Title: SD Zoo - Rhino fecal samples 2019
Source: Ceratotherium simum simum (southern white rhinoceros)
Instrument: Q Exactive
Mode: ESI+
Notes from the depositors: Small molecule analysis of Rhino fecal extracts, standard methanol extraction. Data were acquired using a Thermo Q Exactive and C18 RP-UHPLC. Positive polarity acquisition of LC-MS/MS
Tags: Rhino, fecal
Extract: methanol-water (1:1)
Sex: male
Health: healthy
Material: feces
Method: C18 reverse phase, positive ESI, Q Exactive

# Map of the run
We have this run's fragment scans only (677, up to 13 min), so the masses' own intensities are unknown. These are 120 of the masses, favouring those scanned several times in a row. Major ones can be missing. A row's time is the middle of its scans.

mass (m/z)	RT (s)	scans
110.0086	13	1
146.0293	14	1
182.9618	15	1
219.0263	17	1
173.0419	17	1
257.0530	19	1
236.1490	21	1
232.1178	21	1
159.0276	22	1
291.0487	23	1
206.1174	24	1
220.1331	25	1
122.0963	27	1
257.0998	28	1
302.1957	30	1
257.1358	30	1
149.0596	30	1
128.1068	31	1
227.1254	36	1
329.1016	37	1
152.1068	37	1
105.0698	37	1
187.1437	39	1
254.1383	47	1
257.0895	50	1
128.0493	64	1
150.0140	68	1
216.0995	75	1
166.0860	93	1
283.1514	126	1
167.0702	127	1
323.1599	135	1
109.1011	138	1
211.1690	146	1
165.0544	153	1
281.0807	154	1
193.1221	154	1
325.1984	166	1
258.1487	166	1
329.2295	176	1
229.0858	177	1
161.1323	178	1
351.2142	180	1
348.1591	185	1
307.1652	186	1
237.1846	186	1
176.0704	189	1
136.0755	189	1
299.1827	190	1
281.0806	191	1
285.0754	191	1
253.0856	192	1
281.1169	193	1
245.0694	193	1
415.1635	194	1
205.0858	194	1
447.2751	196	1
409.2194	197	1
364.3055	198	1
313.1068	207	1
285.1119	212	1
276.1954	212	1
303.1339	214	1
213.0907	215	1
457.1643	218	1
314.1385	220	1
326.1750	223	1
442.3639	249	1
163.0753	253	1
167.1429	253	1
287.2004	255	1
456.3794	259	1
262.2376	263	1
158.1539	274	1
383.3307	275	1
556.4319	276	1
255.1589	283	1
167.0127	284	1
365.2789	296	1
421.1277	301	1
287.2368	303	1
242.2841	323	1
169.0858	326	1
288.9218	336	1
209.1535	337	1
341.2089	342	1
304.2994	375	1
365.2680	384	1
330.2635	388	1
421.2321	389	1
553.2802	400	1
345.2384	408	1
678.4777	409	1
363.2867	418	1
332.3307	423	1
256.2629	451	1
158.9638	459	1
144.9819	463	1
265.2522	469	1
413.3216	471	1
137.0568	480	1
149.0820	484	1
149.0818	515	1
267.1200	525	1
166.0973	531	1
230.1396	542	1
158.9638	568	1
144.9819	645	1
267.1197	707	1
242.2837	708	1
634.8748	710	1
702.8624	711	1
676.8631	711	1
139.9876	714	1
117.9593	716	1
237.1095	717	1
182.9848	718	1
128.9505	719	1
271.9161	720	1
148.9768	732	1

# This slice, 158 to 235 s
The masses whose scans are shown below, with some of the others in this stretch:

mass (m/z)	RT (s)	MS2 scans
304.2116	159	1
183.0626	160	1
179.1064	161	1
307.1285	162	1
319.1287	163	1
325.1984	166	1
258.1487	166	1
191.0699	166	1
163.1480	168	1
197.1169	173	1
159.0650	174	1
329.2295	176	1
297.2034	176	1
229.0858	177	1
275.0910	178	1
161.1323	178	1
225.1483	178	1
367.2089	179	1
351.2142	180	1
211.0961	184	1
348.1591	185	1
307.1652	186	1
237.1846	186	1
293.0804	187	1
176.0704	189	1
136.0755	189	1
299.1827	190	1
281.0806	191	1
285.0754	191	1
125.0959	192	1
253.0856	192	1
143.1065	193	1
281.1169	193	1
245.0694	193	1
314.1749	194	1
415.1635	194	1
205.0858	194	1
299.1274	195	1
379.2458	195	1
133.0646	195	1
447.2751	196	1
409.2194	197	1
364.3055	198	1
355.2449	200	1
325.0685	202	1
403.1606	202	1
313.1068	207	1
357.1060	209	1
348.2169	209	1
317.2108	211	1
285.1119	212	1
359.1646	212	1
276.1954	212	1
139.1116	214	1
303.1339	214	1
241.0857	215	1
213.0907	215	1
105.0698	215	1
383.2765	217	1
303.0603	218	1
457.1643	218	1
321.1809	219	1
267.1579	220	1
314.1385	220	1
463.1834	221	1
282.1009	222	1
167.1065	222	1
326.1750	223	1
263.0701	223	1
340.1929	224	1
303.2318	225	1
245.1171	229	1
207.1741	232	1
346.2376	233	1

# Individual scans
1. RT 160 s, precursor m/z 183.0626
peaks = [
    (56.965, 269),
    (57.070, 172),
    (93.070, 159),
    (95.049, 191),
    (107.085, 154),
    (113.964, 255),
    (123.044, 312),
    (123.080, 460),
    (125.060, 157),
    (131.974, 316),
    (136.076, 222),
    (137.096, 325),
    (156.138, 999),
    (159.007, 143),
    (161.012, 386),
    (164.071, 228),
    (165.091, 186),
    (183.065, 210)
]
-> Fragments with one fitting formula: 57.070 C4H9+. No confident formula. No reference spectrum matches.

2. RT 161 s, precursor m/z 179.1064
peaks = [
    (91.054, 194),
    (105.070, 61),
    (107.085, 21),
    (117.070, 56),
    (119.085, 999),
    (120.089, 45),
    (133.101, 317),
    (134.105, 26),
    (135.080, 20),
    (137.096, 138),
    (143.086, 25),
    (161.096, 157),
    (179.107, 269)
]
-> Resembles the [M+H-H2O]+ spectrum of 3-hydroxy-4,6-nonadienoic acid (CCC=CC=CC(O)CC(=O)O, m/z 153.0910); the precursor differs by +C2H2. 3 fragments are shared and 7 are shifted. Ion formula C11H15O2+. Likely change: C2H2 more (two carbons and a double bond). The scaffold is a hypothesis.
Peaks:
  91.054: C7H7+ (C4H8O2 lost)
  105.070: C8H9+ (C3H6O2 lost)
  107.085: C8H11+ (C3H4O2 lost)
  117.070: C9H9+ (C2H6O2 lost)
  119.085: C9H11+ (C2H4O2 lost)
  133.101: C10H13+ (CH2O2 lost)
  135.080: C9H11O+ (C2H4O lost)
  137.096: C9H13O+ (C2H2O lost)
  143.086: C11H11+ (2 H2O lost)
  161.096: C11H13O+ (H2O lost)
  179.107: C11H15O2+ precursor

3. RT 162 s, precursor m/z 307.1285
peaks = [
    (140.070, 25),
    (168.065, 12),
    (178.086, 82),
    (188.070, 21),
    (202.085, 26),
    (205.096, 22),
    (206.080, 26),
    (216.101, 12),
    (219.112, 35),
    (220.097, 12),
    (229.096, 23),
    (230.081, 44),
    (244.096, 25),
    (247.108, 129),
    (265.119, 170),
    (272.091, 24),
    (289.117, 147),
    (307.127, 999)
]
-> C15H19N2O5+; most likely C15H18N2O5 as [M+H]+. No structure assigned. Estimated probability 0.89.
Peaks:
  140.070: C7H10NO2+
  168.065: C8H10NO3+
  178.086: C10H12NO2+
  188.070: C11H10NO2+
  202.085: C12H12NO2+
  205.096: C11H13N2O2+
  216.101: C13H14NO2+ (C2H5NO3 lost)
  219.112: C12H15N2O2+ (C3H4O3 lost)
  220.097: C12H14NO3+ (C3H5NO2 lost)
  229.096: C13H13N2O2+ (C2H6O3 lost)
  230.081: C13H12NO3+ (C2H7NO2 lost)
  244.096: C14H14NO3+ (CH5NO2 lost)
  247.108: C13H15N2O3+ (C2H4O2 lost)
  265.119: C13H17N2O4+ (C2H2O lost)
  272.091: C15H14NO4+ (H2O + NH3 lost)
  289.117: C15H17N2O4+ (H2O lost)
  307.127: C15H19N2O5+ precursor

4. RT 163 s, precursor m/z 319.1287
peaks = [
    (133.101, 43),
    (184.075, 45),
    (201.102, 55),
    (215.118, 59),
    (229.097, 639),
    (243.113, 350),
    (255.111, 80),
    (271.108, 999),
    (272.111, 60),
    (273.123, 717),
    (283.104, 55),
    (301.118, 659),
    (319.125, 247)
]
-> C16H19N2O5+; most likely C16H18N2O5 as [M+H]+. No structure assigned. Estimated probability 0.81.
Peaks:
  133.101: C10H13+
  201.102: C12H13N2O+
  215.118: C13H15N2O+
  229.097: C13H13N2O2+ (C3H6O3 lost)
  243.113: C14H15N2O2+ (C2H4O3 lost)
  271.108: C15H15N2O3+ (CH4O2 lost)
  273.123: C15H17N2O3+ (CH2O2 lost)
  301.118: C16H17N2O4+ (H2O lost)
  319.125: C16H19N2O5+ precursor

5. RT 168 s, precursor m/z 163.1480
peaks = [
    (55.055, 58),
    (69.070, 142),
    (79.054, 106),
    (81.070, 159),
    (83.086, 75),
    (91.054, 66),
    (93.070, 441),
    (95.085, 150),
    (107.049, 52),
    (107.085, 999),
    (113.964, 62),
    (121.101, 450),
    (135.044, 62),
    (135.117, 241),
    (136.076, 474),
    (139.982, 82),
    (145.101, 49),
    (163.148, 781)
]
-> Composition C12H19+; not identified further. Estimated probability 1.00.
Peaks:
  55.055: C4H7+
  69.070: C5H9+ (C7H10 lost)
  79.054: C6H7+ (C6H12 lost)
  81.070: C6H9+ (C6H10 lost)
  83.086: C6H11+ (C6H8 lost)
  91.054: C7H7+ (C5H12 lost)
  93.070: C7H9+ (C5H10 lost)
  95.085: C7H11+ (C5H8 lost)
  107.085: C8H11+ (C4H8 lost)
  121.101: C9H13+ (C3H6 lost)
  135.117: C10H15+ (C2H4 lost)
  163.148: C12H19+ precursor

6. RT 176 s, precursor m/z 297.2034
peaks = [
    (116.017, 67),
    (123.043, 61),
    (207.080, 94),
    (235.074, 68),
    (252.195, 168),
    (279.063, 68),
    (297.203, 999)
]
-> Ion formula probably C15H30NaO4+.

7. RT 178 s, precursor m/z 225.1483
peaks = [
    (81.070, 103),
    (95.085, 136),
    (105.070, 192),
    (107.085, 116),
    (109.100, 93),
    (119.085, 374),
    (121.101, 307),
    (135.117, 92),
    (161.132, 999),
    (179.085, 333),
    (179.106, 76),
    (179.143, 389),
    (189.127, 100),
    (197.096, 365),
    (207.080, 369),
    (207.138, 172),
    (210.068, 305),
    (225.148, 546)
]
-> C13H21O3+; most likely C13H20O3 as [M+H]+. No structure assigned. Estimated probability 0.88.
Peaks:
  81.070: C6H9+
  95.085: C7H11+
  105.070: C8H9+
  107.085: C8H11+
  109.100: C8H13+
  119.085: C9H11+
  121.101: C9H13+
  135.117: C10H15+ (C3H6O3 lost)
  161.132: C12H17+ (CH2O2 + H2O lost)
  179.106: C11H15O2+ (C2H6O lost)
  179.143: C12H19O+ (CH2O2 lost)
  189.127: C13H17O+ (2 H2O lost)
  207.138: C13H19O2+ (H2O lost)
  225.148: C13H21O3+ precursor

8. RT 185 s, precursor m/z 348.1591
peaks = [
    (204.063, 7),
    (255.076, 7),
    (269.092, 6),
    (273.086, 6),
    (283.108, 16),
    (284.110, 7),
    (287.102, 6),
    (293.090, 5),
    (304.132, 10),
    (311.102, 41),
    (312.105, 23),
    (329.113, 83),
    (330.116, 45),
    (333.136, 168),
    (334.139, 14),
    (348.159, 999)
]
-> Composition C22H22NO3+; not identified further.

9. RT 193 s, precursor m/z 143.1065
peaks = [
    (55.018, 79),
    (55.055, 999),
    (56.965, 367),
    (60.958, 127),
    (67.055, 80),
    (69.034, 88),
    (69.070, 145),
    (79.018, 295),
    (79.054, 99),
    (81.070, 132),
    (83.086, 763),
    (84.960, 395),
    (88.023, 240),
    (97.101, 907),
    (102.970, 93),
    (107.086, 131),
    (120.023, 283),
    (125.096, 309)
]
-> C8H15O2+; most likely C8H14O2 as [M+H]+. No structure assigned. Estimated probability 0.92.
Structure candidates for C8H14O2 [M+H]+, most likely first:
  CCCC1CCCC(=O)O1 (22%)
  gamma-Octanolactone, CCCCC1CCC(=O)O1 (8%)
  4,7-dimethyloxepan-2-one, CC1CCC(C)OC(=O)C1 (3%)
  none of these (67%)
Peaks:
  55.018: C3H3O+ (C5H12O lost)
  55.055: C4H7+ (C4H8O2 lost)
  67.055: C5H7+ (C3H8O2 lost)
  69.034: C4H5O+ (C4H10O lost)
  69.070: C5H9+ (C3H6O2 lost)
  79.054: C6H7+
  81.070: C6H9+ (C2H6O2 lost)
  83.086: C6H11+ (C2H4O2 lost)
  97.101: C7H13+ (CH2O2 lost)
  107.086: C8H11+ (2 H2O lost)
  125.096: C8H13O+ (H2O lost)

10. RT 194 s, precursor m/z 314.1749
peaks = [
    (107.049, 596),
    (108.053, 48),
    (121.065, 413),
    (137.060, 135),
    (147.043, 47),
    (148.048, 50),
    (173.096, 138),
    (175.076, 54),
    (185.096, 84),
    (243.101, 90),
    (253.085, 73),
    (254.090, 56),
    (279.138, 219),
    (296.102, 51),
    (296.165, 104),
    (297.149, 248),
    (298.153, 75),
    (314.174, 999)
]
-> Composition C19H24NO3+; not identified further. Estimated probability 1.00.
Peaks:
  107.049: C7H7O+
  121.065: C8H9O+
  137.060: C8H9O2+
  147.043: C9H7O2+
  173.096: C12H13O+
  175.076: C11H11O2+
  185.096: C13H13O+
  243.101: C15H15O3+ (C4H9N lost)
  279.138: C19H19O2+ (H2O + NH3 lost)
  296.165: C19H22NO2+ (H2O lost)
  297.149: C19H21O3+ (NH3 lost)
  314.174: C19H24NO3+ precursor

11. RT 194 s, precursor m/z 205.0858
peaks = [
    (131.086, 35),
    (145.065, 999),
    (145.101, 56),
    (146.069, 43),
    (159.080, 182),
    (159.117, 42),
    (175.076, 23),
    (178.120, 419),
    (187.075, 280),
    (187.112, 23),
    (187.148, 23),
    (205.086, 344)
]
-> Composition C12H13O3+; not identified further. Estimated probability 1.00.
Structure candidates for C12H12O3 [M+H]+, most likely first:
  3-(3-oxo-1,2-dihydroinden-5-yl)propanoic acid, O=C(O)CCc1ccc2c(c1)C(=O)CC2 (4%)
  2-(6-methyl-3-oxo-1,2-dihydroinden-1-yl)acetic acid, Cc1ccc2c(c1)C(CC(=O)O)CC2=O (4%)
  2-(5-methyl-3-oxo-1,2-dihydroinden-1-yl)acetic acid, Cc1ccc2c(c1)C(=O)CC2CC(=O)O (3%)
  none of these (89%)
Peaks:
  145.065: C10H9O+ (C2H4O2 lost)
  159.080: C11H11O+ (CH2O2 lost)
  187.075: C12H11O2+ (H2O lost)
  205.086: C12H13O3+ precursor

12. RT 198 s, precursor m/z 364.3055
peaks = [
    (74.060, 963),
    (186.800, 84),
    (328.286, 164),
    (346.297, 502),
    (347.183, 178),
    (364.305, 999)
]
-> Composition C19H42NO5+; not identified further. Estimated probability 0.93.
Structure candidates for C19H41NO5 [M+H]+, most likely first:
  6-(tridecylamino)hexane-1,2,3,4,5-pentol, CCCCCCCCCCCCCNCC(O)C(O)C(O)C(O)CO (18%)
  1-(methylamino)octadecane-2,3,4,5,6-pentol, CCCCCCCCCCCCC(O)C(O)C(O)C(O)C(O)CNC (9%)
  1-amino-11,15-dimethylheptadeca-2,4,5,13,14-pentol, CCC(C)C(O)C(O)CC(C)CCCCCC(O)C(O)CC(O)CN (9%)
  6-(11-methyldodecylamino)hexane-1,2,3,4,5-pentol, CC(C)CCCCCCCCCCNCC(O)C(O)C(O)C(O)CO (6%)
  none of these (58%)
Peaks:
  74.060: C3H8NO+
  364.305: C19H42NO5+ precursor

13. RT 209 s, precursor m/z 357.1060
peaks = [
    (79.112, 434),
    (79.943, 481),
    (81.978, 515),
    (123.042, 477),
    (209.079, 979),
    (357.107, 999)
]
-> C16H18N2NaO6+; most likely C16H18N2O6 as [M+Na]+. No structure assigned. This ion alone may not settle the call. Estimated probability 0.73.
Peaks:
  123.042: C5H8NaO2+
  209.079: C9H14NaO4+
  357.107: C16H18N2NaO6+ precursor

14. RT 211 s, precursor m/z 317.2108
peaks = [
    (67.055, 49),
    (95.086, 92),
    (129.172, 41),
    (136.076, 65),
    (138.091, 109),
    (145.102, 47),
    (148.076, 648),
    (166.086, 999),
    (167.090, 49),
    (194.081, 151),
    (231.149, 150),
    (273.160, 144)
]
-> Ion formula probably C20H29O3+. This ion alone may not settle the call. Much of the strong signal is not assigned to this ion.

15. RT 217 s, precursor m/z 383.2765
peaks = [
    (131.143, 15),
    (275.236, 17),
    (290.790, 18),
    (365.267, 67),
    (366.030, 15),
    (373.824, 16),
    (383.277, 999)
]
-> Ion formula probably C20H40NaO5+. A better scan would help confirm this.

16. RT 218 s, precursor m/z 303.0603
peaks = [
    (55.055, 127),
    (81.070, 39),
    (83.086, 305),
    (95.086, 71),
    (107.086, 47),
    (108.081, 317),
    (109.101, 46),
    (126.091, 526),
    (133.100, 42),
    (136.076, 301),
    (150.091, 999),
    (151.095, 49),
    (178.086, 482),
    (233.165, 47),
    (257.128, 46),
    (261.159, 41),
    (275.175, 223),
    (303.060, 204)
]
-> Fragments with one fitting formula: 136.076 C8H10NO+, 108.081 C7H10N+, 95.086 C7H11+, 83.086 C6H11+, 55.055 C4H7+. Possible markers: 136.076 (tyrosine immonium). No confident formula. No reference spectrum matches.

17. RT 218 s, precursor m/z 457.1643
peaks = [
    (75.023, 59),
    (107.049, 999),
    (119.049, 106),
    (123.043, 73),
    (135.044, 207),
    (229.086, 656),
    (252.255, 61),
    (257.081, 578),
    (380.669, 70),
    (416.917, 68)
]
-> Composition C28H25O6+; not identified further. Estimated probability 0.98.
Peaks:
  107.049: C7H7O+
  119.049: C8H7O+
  135.044: C8H7O2+
  229.086: C14H13O3+
  257.081: C15H13O4+

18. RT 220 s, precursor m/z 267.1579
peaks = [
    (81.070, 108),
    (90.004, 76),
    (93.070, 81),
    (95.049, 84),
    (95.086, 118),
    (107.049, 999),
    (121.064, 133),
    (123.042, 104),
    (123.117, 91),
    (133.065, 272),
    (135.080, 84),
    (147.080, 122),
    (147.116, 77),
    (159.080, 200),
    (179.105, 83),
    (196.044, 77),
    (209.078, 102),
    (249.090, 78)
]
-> Ion formula probably C15H23O4+. Estimated probability 0.79.
Peaks:
  81.070: C6H9+
  93.070: C7H9+
  95.049: C6H7O+
  95.086: C7H11+
  107.049: C7H7O+
  121.064: C8H9O+
  123.117: C9H15+
  133.065: C9H9O+
  135.080: C9H11O+
  147.080: C10H11O+
  147.116: C11H15+

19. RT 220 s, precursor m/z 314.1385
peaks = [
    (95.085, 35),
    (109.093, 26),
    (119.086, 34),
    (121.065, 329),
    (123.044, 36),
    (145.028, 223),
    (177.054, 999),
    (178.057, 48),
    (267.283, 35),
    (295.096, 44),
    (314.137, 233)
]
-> Composition C18H20NO4+; not identified further. Estimated probability 1.00.
Peaks:
  121.065: C8H9O+
  145.028: C9H5O2+
  177.054: C10H9O3+
  314.137: C18H20NO4+ precursor

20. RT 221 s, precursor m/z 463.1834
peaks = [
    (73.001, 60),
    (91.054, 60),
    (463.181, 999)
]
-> Likely Diferuloyl putrescine, COc1cc(C=CC(=O)NCCCCNC(=O)C=Cc2ccc(O)c(OC)c2)ccc1O (C24H28N2O6, [M+Na]+). This ion alone may not settle the call. Estimated probability 0.89.
Peaks:
  91.054: C7H7+ benzyl/tropylium
  463.181: C24H28N2NaO6+ precursor

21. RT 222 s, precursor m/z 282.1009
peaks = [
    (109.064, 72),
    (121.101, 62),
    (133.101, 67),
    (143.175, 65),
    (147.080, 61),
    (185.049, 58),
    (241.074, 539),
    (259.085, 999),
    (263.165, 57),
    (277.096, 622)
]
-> Reads as metal adduct ion. Estimated probability 0.75.

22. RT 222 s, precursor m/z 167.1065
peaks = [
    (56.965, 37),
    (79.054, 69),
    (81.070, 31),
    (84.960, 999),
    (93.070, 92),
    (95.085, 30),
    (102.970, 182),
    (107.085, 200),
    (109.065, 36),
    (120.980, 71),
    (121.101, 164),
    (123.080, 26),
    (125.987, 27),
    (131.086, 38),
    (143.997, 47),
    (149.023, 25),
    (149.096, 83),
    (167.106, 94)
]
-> C10H15O2+; most likely C10H14O2 as [M+H]+. No structure assigned. Much of the strong signal is not assigned to this ion.

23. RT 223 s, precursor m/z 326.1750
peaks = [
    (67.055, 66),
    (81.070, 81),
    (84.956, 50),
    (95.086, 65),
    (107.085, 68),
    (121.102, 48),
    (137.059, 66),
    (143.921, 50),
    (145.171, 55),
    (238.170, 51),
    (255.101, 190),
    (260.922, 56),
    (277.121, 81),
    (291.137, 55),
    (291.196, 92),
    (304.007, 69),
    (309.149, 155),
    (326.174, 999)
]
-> Composition C20H24NO3+; not identified further. Estimated probability 0.90.
Peaks:
  67.055: C5H7+
  81.070: C6H9+
  95.086: C7H11+
  107.085: C8H11+
  121.102: C9H13+
  137.059: C8H9O2+
  255.101: C16H15O3+ (C4H9N lost)
  277.121: C19H17O2+
  291.137: C20H19O2+ (H2O + NH3 lost)
  309.149: C20H21O3+ (NH3 lost)
  326.174: C20H24NO3+ precursor

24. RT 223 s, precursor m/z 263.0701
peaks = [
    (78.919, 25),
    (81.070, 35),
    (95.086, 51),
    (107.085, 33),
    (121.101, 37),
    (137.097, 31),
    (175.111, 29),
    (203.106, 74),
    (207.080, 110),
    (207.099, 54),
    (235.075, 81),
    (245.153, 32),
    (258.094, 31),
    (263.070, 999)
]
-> Ion formula probably C17H11O3+.

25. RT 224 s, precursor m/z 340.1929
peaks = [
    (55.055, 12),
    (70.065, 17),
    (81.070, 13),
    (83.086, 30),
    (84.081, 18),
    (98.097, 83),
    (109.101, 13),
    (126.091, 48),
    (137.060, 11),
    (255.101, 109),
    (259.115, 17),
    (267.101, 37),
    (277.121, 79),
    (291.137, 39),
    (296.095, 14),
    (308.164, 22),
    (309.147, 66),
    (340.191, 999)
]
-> Fragments with one fitting formula: 126.091 C7H12NO+, 109.101 C8H13+, 98.097 C6H12N+, 84.081 C5H10N+, 83.086 C6H11+, 81.070 C6H9+, 70.065 C4H8N+, 55.055 C4H7+. Possible markers: 84.081 (lysine or pipecolate immonium), 70.065 (proline immonium). No confident formula. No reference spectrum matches.

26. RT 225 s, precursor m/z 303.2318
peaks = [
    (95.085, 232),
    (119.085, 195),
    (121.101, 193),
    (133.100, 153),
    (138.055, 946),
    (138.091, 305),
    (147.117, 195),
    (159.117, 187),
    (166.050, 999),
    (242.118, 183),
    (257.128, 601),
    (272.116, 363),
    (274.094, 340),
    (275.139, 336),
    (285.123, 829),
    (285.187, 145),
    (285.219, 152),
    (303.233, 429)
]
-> C20H31O2+; most likely C20H30O2 as [M+H]+. No structure assigned.

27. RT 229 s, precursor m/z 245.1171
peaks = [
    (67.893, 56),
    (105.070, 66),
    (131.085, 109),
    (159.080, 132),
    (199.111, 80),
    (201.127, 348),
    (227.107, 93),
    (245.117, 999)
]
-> Composition C15H17O3+; not identified further. Estimated probability 1.00.
Peaks:
  105.070: C8H9+
  131.085: C10H11+
  159.080: C11H11O+ (C4H6O2 lost)
  199.111: C14H15O+ (CH2O2 lost)
  201.127: C14H17O+ (CO2 lost)
  227.107: C15H15O2+ (H2O lost)
  245.117: C15H17O3+ precursor

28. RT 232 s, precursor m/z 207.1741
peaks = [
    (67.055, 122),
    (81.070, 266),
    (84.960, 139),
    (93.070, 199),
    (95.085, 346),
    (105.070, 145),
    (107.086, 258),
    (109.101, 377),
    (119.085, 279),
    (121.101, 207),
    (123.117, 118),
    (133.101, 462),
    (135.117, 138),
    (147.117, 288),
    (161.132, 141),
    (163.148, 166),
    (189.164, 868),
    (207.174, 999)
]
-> Composition C14H23O+; not identified further. Estimated probability 1.00.
Peaks:
  67.055: C5H7+
  81.070: C6H9+
  93.070: C7H9+
  95.085: C7H11+
  105.070: C8H9+
  107.086: C8H11+
  109.101: C8H13+ (C6H10O lost)
  119.085: C9H11+ (C5H12O lost)
  121.101: C9H13+ (C5H10O lost)
  123.117: C9H15+ (C5H8O lost)
  133.101: C10H13+ (C4H10O lost)
  135.117: C10H15+ (C4H8O lost)
  147.117: C11H15+ (C3H8O lost)
  161.132: C12H17+ (C2H6O lost)
  163.148: C12H19+ (C2H4O lost)
  189.164: C14H21+ (H2O lost)
  207.174: C14H23O+ precursor

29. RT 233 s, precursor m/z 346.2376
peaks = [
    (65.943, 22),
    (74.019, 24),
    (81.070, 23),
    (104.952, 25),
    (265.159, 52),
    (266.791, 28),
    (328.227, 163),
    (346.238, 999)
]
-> Composition C21H32NO3+; not identified further. Estimated probability 0.96.
Structure candidates for C21H31NO3 [M+H]+, most likely first:
  CC12CCC3C(CC4(O)C5CCN4CCC35C)C1CC1OC(=O)CC12 (11%)
  C=C1C2CCC3(C1O)C1CC4C5(C)CCC(O)C4(C1N(C)C5)C3C2O (8%)
  C=C1C2CC3(C1O)C1CC4C5CCC(O)C4(C1N(CC)C5)C3CC2O (4%)
  none of these (77%)
Peaks:
  81.070: C6H9+
  265.159: C19H21O+
  328.227: C21H30NO2+ (H2O lost)
  346.238: C21H32NO3+ precursor

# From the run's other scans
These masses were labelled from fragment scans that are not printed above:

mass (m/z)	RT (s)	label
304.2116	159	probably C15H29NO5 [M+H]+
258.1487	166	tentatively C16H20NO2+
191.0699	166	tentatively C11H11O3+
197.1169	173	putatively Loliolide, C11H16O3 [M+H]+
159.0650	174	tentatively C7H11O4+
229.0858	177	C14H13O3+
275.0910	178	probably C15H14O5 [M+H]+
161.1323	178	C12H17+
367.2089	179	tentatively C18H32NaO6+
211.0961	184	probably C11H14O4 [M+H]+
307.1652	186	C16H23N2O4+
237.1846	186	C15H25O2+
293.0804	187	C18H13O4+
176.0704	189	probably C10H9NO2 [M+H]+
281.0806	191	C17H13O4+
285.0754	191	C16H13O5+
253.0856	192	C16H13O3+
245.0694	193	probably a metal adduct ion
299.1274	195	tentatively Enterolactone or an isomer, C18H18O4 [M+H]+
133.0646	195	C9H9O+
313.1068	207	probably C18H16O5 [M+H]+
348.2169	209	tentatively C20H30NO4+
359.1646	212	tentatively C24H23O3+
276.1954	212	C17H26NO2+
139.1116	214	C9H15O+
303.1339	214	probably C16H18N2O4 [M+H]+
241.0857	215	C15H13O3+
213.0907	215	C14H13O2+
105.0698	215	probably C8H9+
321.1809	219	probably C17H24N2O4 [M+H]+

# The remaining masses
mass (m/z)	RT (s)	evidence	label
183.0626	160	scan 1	unknown
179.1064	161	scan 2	C11H15O2+
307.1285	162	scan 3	probably C15H18N2O5 [M+H]+
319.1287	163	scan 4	probably C16H18N2O5 [M+H]+
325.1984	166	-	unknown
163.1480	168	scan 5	C12H19+
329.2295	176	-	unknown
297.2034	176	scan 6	tentatively C15H30NaO4+
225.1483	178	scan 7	probably C13H20O3 [M+H]+
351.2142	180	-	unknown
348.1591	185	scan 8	probably C22H22NO3+
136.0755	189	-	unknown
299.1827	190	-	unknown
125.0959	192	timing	probably [M+H-H2O]+ of the molecule that gives 143.1065 (C8H14O2)
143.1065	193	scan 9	probably C8H14O2 [M+H]+
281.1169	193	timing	probably [M+H-H2O]+ of the molecule that gives 299.1274 (tentatively Enterolactone or an isomer)
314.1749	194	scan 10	C19H24NO3+
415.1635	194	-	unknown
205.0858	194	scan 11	C12H13O3+
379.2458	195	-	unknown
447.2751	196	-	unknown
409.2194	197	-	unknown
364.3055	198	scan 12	C19H42NO5+
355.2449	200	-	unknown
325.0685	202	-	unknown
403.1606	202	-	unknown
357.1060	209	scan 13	probably C16H18N2O6 [M+Na]+
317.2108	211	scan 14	tentatively C20H29O3+ (the spectrum may be mixed)
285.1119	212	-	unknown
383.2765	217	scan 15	tentatively C20H40NaO5+
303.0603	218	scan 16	unknown
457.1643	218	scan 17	C28H25O6+
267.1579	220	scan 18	tentatively C15H23O4+
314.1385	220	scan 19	C18H20NO4+
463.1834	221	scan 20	likely Diferuloyl putrescine, C24H28N2O6 [M+Na]+
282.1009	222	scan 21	probably a metal adduct ion
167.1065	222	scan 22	probably C10H14O2 [M+H]+ (the spectrum may be mixed)
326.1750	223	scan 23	C20H24NO3+
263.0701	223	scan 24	tentatively C17H11O3+
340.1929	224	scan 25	unknown
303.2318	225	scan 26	probably C20H30O2 [M+H]+
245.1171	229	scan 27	C15H17O3+
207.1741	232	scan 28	C14H23O+
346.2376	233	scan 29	C21H32NO3+

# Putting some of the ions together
- At 193 s, 2 masses probably come from one molecule, C8H14O2: 143.1065 [M+H]+ and 125.0959 [M+H-H2O]+.
- At 195 s, 2 masses probably come from one molecule, tentatively Enterolactone or an isomer (C18H18O4): 299.1274 [M+H]+ and 281.1169 [M+H-H2O]+.